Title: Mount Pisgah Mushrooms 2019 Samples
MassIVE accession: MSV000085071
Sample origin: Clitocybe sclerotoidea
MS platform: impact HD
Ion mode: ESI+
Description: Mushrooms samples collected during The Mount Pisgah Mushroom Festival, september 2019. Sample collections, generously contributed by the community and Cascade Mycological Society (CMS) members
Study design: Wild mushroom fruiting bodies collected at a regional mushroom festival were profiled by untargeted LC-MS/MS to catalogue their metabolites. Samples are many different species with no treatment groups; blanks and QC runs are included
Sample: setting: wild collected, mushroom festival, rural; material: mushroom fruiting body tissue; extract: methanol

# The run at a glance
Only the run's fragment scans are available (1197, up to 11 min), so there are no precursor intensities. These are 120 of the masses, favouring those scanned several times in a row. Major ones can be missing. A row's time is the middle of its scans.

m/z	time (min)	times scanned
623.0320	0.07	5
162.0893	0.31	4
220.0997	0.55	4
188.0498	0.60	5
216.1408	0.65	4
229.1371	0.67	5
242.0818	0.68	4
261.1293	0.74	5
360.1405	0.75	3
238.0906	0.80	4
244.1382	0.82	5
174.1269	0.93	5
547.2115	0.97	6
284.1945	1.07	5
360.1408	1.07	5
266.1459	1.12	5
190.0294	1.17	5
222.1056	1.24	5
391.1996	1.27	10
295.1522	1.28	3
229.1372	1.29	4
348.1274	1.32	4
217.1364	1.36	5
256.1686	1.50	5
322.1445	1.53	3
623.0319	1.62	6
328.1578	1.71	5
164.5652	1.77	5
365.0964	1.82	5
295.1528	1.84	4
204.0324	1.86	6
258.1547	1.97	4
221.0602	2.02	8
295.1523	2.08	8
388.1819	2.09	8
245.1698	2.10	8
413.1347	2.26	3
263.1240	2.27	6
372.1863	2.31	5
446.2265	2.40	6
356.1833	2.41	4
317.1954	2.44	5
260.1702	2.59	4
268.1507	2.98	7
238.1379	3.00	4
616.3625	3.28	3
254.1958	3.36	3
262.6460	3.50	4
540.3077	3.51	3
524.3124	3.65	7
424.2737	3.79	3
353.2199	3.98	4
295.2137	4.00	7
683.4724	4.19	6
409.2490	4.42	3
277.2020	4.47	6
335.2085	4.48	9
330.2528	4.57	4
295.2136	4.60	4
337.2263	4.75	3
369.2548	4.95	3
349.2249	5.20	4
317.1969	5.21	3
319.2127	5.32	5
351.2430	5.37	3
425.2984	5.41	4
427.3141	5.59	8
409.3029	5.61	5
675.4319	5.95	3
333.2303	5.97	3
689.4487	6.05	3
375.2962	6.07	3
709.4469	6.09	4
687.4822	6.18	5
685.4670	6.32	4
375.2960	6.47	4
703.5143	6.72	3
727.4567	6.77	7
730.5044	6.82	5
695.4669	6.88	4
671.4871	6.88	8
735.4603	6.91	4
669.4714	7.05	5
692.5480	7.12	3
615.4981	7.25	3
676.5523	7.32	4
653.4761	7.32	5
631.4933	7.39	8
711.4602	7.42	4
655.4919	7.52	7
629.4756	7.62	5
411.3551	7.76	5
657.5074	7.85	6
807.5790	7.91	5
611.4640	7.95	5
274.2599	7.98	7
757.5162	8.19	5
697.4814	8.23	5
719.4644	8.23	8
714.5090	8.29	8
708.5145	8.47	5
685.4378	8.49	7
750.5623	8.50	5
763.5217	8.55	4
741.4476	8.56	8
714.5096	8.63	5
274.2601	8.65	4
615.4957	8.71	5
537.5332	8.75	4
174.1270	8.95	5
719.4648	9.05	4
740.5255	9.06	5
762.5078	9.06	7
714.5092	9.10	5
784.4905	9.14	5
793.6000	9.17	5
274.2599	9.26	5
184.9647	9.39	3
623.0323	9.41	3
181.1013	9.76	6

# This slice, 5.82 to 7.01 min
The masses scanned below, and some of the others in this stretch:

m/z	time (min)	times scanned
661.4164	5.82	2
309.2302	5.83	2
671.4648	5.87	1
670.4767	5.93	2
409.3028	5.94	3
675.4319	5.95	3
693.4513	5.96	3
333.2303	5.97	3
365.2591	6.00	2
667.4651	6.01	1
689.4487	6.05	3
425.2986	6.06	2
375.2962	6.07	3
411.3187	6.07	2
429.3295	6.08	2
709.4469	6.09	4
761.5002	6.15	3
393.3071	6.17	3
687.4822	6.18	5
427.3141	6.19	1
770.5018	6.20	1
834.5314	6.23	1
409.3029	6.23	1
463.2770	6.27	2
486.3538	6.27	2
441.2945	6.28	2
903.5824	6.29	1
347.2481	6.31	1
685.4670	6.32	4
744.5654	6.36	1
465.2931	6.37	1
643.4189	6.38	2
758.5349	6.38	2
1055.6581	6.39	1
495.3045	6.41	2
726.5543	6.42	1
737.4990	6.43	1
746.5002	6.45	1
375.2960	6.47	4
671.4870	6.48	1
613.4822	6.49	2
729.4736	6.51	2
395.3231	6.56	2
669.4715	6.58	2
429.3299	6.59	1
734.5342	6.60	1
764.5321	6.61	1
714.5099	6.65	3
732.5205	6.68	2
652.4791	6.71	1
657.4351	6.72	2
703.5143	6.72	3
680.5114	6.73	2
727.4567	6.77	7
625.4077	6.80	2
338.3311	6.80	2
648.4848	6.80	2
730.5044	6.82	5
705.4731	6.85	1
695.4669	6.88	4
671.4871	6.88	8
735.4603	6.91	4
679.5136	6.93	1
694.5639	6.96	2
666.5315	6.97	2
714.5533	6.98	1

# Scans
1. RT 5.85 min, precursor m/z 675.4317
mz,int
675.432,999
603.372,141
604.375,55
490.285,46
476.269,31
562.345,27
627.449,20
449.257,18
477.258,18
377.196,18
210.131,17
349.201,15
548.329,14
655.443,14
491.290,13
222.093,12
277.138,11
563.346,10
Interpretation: Likely formula C34H60N4O8 ([M+Na]+, ion C34H60N4NaO8+). (p = 0.93).
Chance of each structure for C34H60N4O8 [M+Na]+: CC(C)CC1NC(=O)C(C(C)C)NC(=O)C(C(C)C)OC(=O)C(CC(C)C)N(C)C(=O)C(C(C)C)NC(=O)C(CC(C)C)OC1=O: 0.06; Sporidesmolide II, CCC(C)C1N=C(O)C(C(C)C)OC(=O)C(CC(C)C)N(C)C(=O)C(C(C)C)N=C(O)C(C(C)C)OC(=O)C(CC(C)C)N=C1O: 0.05; CC(C)CC1C(=O)OC(C(C)C)C(=O)NC(C(C)C)C(=O)N(C)C(CC(C)C)C(=O)OC(C(C)C)C(=O)NC(C(C)C)C(=O)N1C (in silico): 0.04; CCC(C)C1C(=O)OC(C(C)C)C(=O)NC(C(C)C)C(=O)N(C)C(CC(C)C)C(=O)OC(C(C)C)C(=O)NC(C(C)C)C(=O)N1C (in silico): 0.03; none of these: 0.82
Peak formulas, by exact mass: 377.196 = C21H29O6+; 449.257 = C17H38N4NaO8+; 548.329 = C27H47N3NaO7+; 562.345 = C28H49N3NaO7+; 675.432 = C34H60N4NaO8+ (precursor)

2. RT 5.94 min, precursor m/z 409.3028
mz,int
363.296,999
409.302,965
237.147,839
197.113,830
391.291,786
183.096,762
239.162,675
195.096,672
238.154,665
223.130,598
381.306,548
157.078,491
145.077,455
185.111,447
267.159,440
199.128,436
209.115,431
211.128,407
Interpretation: Precursor loses H2O to 391.291, CO to 381.306, CH2O2 to 363.296.

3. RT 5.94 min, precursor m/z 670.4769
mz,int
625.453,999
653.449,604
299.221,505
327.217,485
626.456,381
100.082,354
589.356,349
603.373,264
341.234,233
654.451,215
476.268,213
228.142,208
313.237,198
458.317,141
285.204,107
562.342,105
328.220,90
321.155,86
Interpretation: Comes out with scan 1, and the two masses fit one molecule, C34H60N4O8, as [M+Na]+ there and [M+NH4]+ here. That would make the ion C34H64N5O8+.
Peak formulas, by exact mass: 299.221 = C17H31O4+; 341.234 = C20H29N4O+; 458.317 = C18H44N5O8+; 625.453 = C33H61N4O7+; 653.449 = C34H61N4O8+

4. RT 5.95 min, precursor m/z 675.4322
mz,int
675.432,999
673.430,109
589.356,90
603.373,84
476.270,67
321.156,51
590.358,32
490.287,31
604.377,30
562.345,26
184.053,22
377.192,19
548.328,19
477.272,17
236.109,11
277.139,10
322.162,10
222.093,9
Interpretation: Likely formula C34H60N4O8 ([M+Na]+, ion C34H60N4NaO8+). (p = 0.84). Class: Peptidomimetics. A better scan would help confirm this.
Chance of each structure for C34H60N4O8 [M+Na]+: CC(C)CC1NC(=O)C(C(C)C)NC(=O)C(C(C)C)OC(=O)C(CC(C)C)N(C)C(=O)C(C(C)C)NC(=O)C(CC(C)C)OC1=O: 0.05; Sporidesmolide II, CCC(C)C1N=C(O)C(C(C)C)OC(=O)C(CC(C)C)N(C)C(=O)C(C(C)C)N=C(O)C(C(C)C)OC(=O)C(CC(C)C)N=C1O: 0.04; CC(C)CC1C(=O)OC(C(C)C)C(=O)NC(C(C)C)C(=O)N(C)C(CC(C)C)C(=O)OC(C(C)C)C(=O)NC(C(C)C)C(=O)N1C (in silico): 0.03; none of these: 0.88
Peak formulas, by exact mass: 184.053 = C12H8O2+•; 277.139 = C11H21N2O6+; 490.287 = C24H41N3NaO6+; 548.328 = C27H47N3NaO7+; 562.345 = C28H49N3NaO7+; 589.356 = C29H50N4NaO7+

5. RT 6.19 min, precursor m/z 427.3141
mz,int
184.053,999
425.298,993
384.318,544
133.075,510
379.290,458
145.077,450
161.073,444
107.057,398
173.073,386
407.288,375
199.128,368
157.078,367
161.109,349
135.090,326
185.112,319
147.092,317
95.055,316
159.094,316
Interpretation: Fragments with one fitting formula: 147.092 C9H11N2+.

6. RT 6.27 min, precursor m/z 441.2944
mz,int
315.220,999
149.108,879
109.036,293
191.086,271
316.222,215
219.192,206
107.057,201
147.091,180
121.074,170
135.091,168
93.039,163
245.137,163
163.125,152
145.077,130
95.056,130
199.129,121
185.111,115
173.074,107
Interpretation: Fragments with one fitting formula: 147.091 C9H11N2+, 135.091 C8H11N2+.

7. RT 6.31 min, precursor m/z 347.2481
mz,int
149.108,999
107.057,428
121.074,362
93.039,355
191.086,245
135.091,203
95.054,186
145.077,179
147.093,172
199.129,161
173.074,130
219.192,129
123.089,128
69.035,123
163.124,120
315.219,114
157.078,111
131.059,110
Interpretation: Fragments with one fitting formula: 135.091 C8H11N2+.

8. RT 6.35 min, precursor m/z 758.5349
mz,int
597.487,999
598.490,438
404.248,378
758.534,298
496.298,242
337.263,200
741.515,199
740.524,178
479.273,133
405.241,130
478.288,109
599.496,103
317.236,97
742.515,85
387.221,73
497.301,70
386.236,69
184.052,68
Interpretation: Tentative composition C41H77NO9P+. This ion alone may not settle the call. (p = 0.60).
Peak formulas, by exact mass: 740.524 = C41H75NO8P+; 758.534 = C41H77NO9P+ (precursor)

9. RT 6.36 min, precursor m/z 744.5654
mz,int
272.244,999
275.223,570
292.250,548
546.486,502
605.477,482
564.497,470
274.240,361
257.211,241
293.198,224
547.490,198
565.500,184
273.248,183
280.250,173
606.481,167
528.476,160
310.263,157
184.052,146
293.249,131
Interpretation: Tentative composition C41H78NO10+.

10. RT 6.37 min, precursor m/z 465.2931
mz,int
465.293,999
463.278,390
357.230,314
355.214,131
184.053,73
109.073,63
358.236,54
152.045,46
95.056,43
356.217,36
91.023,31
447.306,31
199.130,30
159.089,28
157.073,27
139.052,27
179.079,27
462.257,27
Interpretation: Fragments with one fitting formula: 152.045 C6H6N3O2+.

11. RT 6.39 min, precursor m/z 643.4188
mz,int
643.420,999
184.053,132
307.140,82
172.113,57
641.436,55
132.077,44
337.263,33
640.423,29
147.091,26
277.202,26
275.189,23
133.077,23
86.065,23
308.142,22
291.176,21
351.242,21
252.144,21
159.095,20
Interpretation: Fragments with one fitting formula: 147.091 C9H11N2+.

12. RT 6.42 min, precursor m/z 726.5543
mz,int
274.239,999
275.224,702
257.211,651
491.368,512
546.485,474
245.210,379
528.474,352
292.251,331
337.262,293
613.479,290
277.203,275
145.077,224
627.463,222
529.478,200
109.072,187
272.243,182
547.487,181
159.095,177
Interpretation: Probably HexCer 35:3;O3, C41H75NO9, as [M+H]+. A better scan would help confirm this. (p = 0.70).
Peak formulas, by exact mass: 245.210 = C14H29O3+; 257.211 = C15H29O3+; 274.239 = C15H32NO3+; 275.224 = C18H29NO+•; 277.203 = C17H27NO2+•; 337.262 = C20H35NO3+•; 529.478 = C39H61+; 613.479 = C39H65O5+; 627.463 = C39H63O6+

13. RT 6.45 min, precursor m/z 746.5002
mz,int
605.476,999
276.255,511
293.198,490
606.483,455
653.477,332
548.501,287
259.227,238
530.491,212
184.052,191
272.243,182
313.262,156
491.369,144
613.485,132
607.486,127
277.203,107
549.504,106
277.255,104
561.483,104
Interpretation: Probably PS 33:2, C39H72NO10P, as [M+H]+. (p = 0.74).
Peak formulas, by exact mass: 259.227 = C15H31O3+; 276.255 = C15H34NO3+; 277.203 = C17H27NO2+•; 293.198 = C17H27NO3+•; 530.491 = C35H64NO2+; 548.501 = C35H66NO3+; 605.476 = C37H65O6+; 606.483 = C33H69NO6P+; 653.477 = C34H70O9P+

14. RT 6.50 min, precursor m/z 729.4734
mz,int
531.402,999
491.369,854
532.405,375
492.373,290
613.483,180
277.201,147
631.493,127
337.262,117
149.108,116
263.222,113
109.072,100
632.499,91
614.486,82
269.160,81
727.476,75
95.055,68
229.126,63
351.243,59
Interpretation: Tentative composition C39H70O10P+. This ion alone may not settle the call. (p = 0.57).
Peak formulas, by exact mass: 263.222 = C14H31O4+; 269.160 = C11H25O7+; 277.201 = C14H29O5+; 531.402 = C33H55O5+; 631.493 = C39H67O6+

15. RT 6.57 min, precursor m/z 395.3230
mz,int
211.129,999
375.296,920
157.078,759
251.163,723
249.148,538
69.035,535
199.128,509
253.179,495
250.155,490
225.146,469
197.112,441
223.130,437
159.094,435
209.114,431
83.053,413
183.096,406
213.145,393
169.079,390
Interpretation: No annotation.

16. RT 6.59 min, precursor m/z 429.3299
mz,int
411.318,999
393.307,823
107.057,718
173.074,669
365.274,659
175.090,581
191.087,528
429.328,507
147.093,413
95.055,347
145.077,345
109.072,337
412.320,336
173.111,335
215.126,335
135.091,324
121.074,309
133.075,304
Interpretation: Precursor loses H2O to 411.318, 2 H2O to 393.307.

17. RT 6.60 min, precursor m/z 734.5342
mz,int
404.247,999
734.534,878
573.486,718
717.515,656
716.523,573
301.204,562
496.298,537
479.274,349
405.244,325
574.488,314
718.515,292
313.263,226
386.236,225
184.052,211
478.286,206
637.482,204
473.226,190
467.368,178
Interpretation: Tentative composition C44H73NNaO6+. The call may need more than this one scan.

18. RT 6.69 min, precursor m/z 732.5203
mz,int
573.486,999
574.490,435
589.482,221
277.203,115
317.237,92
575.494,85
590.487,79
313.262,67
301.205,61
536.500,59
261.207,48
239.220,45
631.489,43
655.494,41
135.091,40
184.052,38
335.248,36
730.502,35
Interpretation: Composition C39H75NO9P+; not identified further. This ion alone may not settle the call. (p = 0.90).
Peak formulas, by exact mass: 261.207 = C14H29O4+; 277.203 = C17H27NO2+•; 573.486 = C37H65O4+; 589.482 = C37H65O5+

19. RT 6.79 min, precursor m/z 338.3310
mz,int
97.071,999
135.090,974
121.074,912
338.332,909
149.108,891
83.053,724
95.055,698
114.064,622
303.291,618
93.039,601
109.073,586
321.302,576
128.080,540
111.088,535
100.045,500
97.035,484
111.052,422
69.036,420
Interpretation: Unknown.

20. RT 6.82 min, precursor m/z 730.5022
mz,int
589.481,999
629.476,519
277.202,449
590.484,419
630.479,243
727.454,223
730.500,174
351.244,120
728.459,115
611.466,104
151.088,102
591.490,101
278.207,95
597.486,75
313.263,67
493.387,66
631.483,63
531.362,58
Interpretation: Tentative composition C39H73NO9P+. (p = 0.81).
Peak formulas, by exact mass: 277.202 = C14H29O5+; 493.387 = C30H53O5+; 589.481 = C37H65O5+; 611.466 = C32H68O8P+; 730.500 = C39H73NO9P+ (precursor)

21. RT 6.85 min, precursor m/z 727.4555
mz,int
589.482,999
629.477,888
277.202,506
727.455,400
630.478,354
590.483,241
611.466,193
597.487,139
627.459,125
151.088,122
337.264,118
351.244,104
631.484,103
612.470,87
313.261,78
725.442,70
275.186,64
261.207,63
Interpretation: Precursor loses H3PO4 to 629.477.

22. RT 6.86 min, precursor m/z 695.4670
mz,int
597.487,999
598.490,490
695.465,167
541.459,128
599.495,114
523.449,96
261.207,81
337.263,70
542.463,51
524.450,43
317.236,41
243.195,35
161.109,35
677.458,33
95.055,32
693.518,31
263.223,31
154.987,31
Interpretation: Tentative composition C39H68O8P+. (p = 0.60).
Peak formulas, by exact mass: 261.207 = C14H29O4+; 541.459 = C36H61O3+; 597.487 = C39H65O4+; 695.465 = C39H68O8P+ (precursor)

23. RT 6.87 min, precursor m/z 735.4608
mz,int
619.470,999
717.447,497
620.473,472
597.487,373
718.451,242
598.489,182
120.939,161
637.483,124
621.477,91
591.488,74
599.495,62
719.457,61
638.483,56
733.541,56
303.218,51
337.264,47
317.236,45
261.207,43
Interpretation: Tentative composition C39H69NaO9P+. A better scan would help confirm this.

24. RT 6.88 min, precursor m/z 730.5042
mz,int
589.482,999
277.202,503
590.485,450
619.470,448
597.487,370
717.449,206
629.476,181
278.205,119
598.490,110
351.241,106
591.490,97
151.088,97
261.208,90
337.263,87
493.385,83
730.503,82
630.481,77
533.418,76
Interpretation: Probably PE 34:3;O, C39H72NO9P, as [M+H]+. A better scan would help confirm this. (p = 0.75).
Peak formulas, by exact mass: 277.202 = C14H29O5+; 351.241 = C20H33NO4+•; 533.418 = C33H57O5+; 589.482 = C37H65O5+; 619.470 = C34H68O7P+; 730.503 = C39H73NO9P+ (precursor)

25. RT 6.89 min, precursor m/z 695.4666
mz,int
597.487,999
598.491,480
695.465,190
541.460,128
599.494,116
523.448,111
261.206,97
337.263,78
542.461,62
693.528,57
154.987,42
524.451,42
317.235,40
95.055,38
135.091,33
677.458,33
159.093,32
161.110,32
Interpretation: Tentative composition C39H68O8P+. (p = 0.60).
Peak formulas, by exact mass: 261.206 = C14H29O4+; 541.460 = C36H61O3+; 597.487 = C39H65O4+; 695.465 = C39H68O8P+ (precursor)

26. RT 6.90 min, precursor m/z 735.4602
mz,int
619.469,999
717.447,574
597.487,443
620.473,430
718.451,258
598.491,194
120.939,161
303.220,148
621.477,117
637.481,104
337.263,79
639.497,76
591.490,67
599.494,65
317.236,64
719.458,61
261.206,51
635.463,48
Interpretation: Tentative composition C39H69NaO9P+. A better scan would help confirm this. (p = 0.80).
Peak formulas, by exact mass: 261.206 = C14H29O4+; 597.487 = C37H66NaO4+; 637.481 = C39H66NaO5+; 639.497 = C39H68NaO5+; 717.447 = C39H67NaO8P+

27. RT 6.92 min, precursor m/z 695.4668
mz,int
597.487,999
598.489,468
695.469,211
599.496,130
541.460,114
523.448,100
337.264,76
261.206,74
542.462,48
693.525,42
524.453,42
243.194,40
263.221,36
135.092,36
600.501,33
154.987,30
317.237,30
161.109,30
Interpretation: Tentative composition C39H68O8P+. (p = 0.60).
Peak formulas, by exact mass: 261.206 = C14H29O4+; 541.460 = C36H61O3+; 597.487 = C39H65O4+; 695.469 = C39H68O8P+ (precursor)

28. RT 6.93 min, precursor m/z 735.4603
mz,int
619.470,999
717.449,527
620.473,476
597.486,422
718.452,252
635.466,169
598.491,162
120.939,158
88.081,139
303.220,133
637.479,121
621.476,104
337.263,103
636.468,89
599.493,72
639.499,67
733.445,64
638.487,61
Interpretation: Tentative composition C39H69NaO9P+. A better scan would help confirm this.

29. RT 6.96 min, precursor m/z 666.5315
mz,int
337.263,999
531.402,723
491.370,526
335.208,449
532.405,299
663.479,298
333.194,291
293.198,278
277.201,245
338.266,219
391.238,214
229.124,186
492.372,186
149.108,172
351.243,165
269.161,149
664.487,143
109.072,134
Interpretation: Unknown.

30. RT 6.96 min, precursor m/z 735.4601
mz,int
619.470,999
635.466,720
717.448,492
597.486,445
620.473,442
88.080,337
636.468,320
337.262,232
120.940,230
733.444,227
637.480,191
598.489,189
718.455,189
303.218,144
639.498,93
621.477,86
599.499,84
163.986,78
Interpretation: Tentative composition C39H69NaO9P+. A better scan would help confirm this.

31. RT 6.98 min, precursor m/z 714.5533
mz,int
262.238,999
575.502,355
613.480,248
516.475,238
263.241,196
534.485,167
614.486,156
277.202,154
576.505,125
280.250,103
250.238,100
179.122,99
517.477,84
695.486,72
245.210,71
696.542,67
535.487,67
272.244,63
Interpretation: A weak lead: HexCer 34:2;O3, C40H75NO9, [M+H]+. (p = 0.51).
Peak formulas, by exact mass: 262.238 = C14H32NO3+; 277.202 = C14H29O5+; 575.502 = C37H67O4+; 613.480 = C39H65O5+; 696.542 = C40H74NO8+

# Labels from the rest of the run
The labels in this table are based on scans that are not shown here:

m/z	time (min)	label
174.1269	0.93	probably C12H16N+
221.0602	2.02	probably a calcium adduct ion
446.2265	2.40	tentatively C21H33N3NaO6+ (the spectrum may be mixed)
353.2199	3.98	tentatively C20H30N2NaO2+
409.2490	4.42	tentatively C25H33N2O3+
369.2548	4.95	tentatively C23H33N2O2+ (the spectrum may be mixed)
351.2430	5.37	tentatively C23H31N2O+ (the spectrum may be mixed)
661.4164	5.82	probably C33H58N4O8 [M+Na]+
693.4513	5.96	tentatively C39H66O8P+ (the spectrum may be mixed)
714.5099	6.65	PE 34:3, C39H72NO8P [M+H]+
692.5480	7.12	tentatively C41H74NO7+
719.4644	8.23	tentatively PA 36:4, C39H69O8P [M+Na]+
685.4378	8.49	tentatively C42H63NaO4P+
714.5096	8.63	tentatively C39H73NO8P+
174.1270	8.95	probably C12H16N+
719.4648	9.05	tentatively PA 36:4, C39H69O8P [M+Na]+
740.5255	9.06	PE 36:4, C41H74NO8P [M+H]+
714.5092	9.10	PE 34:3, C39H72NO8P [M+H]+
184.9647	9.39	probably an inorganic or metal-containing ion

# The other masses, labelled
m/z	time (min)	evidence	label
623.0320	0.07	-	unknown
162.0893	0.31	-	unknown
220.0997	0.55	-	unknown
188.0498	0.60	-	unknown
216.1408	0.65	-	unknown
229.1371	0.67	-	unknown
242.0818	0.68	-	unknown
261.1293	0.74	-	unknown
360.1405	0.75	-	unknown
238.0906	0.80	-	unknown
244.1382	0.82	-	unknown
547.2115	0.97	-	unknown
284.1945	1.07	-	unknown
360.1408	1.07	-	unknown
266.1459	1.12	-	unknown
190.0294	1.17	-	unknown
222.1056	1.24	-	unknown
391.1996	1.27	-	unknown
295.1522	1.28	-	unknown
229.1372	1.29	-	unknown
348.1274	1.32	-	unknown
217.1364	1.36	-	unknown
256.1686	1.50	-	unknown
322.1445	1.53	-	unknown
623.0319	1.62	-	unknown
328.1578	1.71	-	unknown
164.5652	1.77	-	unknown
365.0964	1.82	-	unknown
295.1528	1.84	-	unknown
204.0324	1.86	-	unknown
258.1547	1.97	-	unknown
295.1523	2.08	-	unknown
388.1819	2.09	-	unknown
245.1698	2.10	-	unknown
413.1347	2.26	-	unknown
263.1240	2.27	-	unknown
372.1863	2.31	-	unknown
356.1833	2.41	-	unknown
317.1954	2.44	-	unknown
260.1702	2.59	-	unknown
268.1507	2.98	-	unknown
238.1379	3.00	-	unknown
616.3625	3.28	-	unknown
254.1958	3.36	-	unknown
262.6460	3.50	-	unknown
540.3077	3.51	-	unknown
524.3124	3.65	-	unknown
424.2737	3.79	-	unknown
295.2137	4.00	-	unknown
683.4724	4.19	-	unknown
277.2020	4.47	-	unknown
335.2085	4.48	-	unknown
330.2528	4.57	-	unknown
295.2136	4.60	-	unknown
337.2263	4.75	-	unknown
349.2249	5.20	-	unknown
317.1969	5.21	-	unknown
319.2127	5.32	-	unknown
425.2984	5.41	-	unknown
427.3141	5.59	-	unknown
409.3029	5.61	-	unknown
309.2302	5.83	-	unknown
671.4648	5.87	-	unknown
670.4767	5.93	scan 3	probably C34H60N4O8 [M+NH4]+
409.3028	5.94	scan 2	unknown
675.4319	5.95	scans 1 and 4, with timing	probably [M+Na]+ of the molecule that gives 670.4767 (C34H60N4O8)
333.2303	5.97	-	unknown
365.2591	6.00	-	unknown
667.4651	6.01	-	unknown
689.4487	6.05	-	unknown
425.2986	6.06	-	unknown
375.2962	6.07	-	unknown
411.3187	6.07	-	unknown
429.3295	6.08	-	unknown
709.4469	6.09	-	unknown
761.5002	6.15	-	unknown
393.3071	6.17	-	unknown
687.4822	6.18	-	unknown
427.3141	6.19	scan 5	unknown
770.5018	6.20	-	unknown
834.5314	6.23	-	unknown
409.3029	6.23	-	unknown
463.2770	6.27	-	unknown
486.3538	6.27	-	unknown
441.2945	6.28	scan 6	unknown
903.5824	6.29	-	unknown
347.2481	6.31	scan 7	unknown
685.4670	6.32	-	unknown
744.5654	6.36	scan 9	tentatively C41H78NO10+
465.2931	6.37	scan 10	unknown
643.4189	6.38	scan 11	unknown
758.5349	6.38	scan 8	tentatively C41H77NO9P+
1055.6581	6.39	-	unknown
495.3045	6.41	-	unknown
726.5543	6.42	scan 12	likely HexCer 35:3;O3, C41H75NO9 [M+H]+
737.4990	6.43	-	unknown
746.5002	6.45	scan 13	likely PS 33:2, C39H72NO10P [M+H]+
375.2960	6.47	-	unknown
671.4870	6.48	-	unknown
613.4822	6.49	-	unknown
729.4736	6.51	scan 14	tentatively C39H70O10P+
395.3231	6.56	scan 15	unknown
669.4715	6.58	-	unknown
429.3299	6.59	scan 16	unknown
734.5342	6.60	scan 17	tentatively C44H73NNaO6+
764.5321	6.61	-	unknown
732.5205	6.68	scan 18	probably C39H75NO9P+
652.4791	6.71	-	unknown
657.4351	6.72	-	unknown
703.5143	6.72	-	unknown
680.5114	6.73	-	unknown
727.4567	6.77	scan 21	unknown
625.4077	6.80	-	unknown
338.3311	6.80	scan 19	unknown
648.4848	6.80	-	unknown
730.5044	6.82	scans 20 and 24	likely PE 34:3;O, C39H72NO9P [M+H]+
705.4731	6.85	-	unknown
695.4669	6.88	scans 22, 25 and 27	tentatively C39H68O8P+
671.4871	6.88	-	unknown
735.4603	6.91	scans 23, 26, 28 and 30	tentatively C39H69NaO9P+
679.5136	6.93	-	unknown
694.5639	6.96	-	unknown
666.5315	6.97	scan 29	unknown
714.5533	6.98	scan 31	tentatively HexCer 34:2;O3, C40H75NO9 [M+H]+
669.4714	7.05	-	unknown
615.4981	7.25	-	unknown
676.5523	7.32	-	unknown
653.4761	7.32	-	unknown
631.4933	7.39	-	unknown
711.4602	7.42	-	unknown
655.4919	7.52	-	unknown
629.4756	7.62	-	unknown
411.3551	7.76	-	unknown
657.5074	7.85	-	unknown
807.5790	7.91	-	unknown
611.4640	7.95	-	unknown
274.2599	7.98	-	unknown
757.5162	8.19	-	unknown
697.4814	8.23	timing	probably [M+H]+ of the molecule that gives 719.4644 (tentatively PA 36:4)
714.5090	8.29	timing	probably [M+NH4]+ of the molecule that gives 719.4644 (tentatively PA 36:4)
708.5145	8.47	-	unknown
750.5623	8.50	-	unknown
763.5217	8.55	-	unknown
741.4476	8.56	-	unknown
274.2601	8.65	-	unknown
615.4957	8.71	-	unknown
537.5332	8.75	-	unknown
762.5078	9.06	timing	probably [M+Na]+ of the molecule that gives 740.5255 (PE 36:4)
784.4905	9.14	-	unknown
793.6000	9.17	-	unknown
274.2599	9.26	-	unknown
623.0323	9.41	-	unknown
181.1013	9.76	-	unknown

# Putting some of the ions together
- At 5.93 min, 2 masses probably come from one molecule, C34H60N4O8: 670.4767 [M+NH4]+ and 675.4319 [M+Na]+.
- At 8.23 min, 3 masses probably come from one molecule, tentatively PA 36:4 (C39H69O8P): 719.4644 [M+Na]+, 697.4814 [M+H]+ and 714.5090 [M+NH4]+.
- At 9.06 min, 2 masses probably come from one molecule, PE 36:4 (C41H74NO8P): 740.5255 [M+H]+ and 762.5078 [M+Na]+.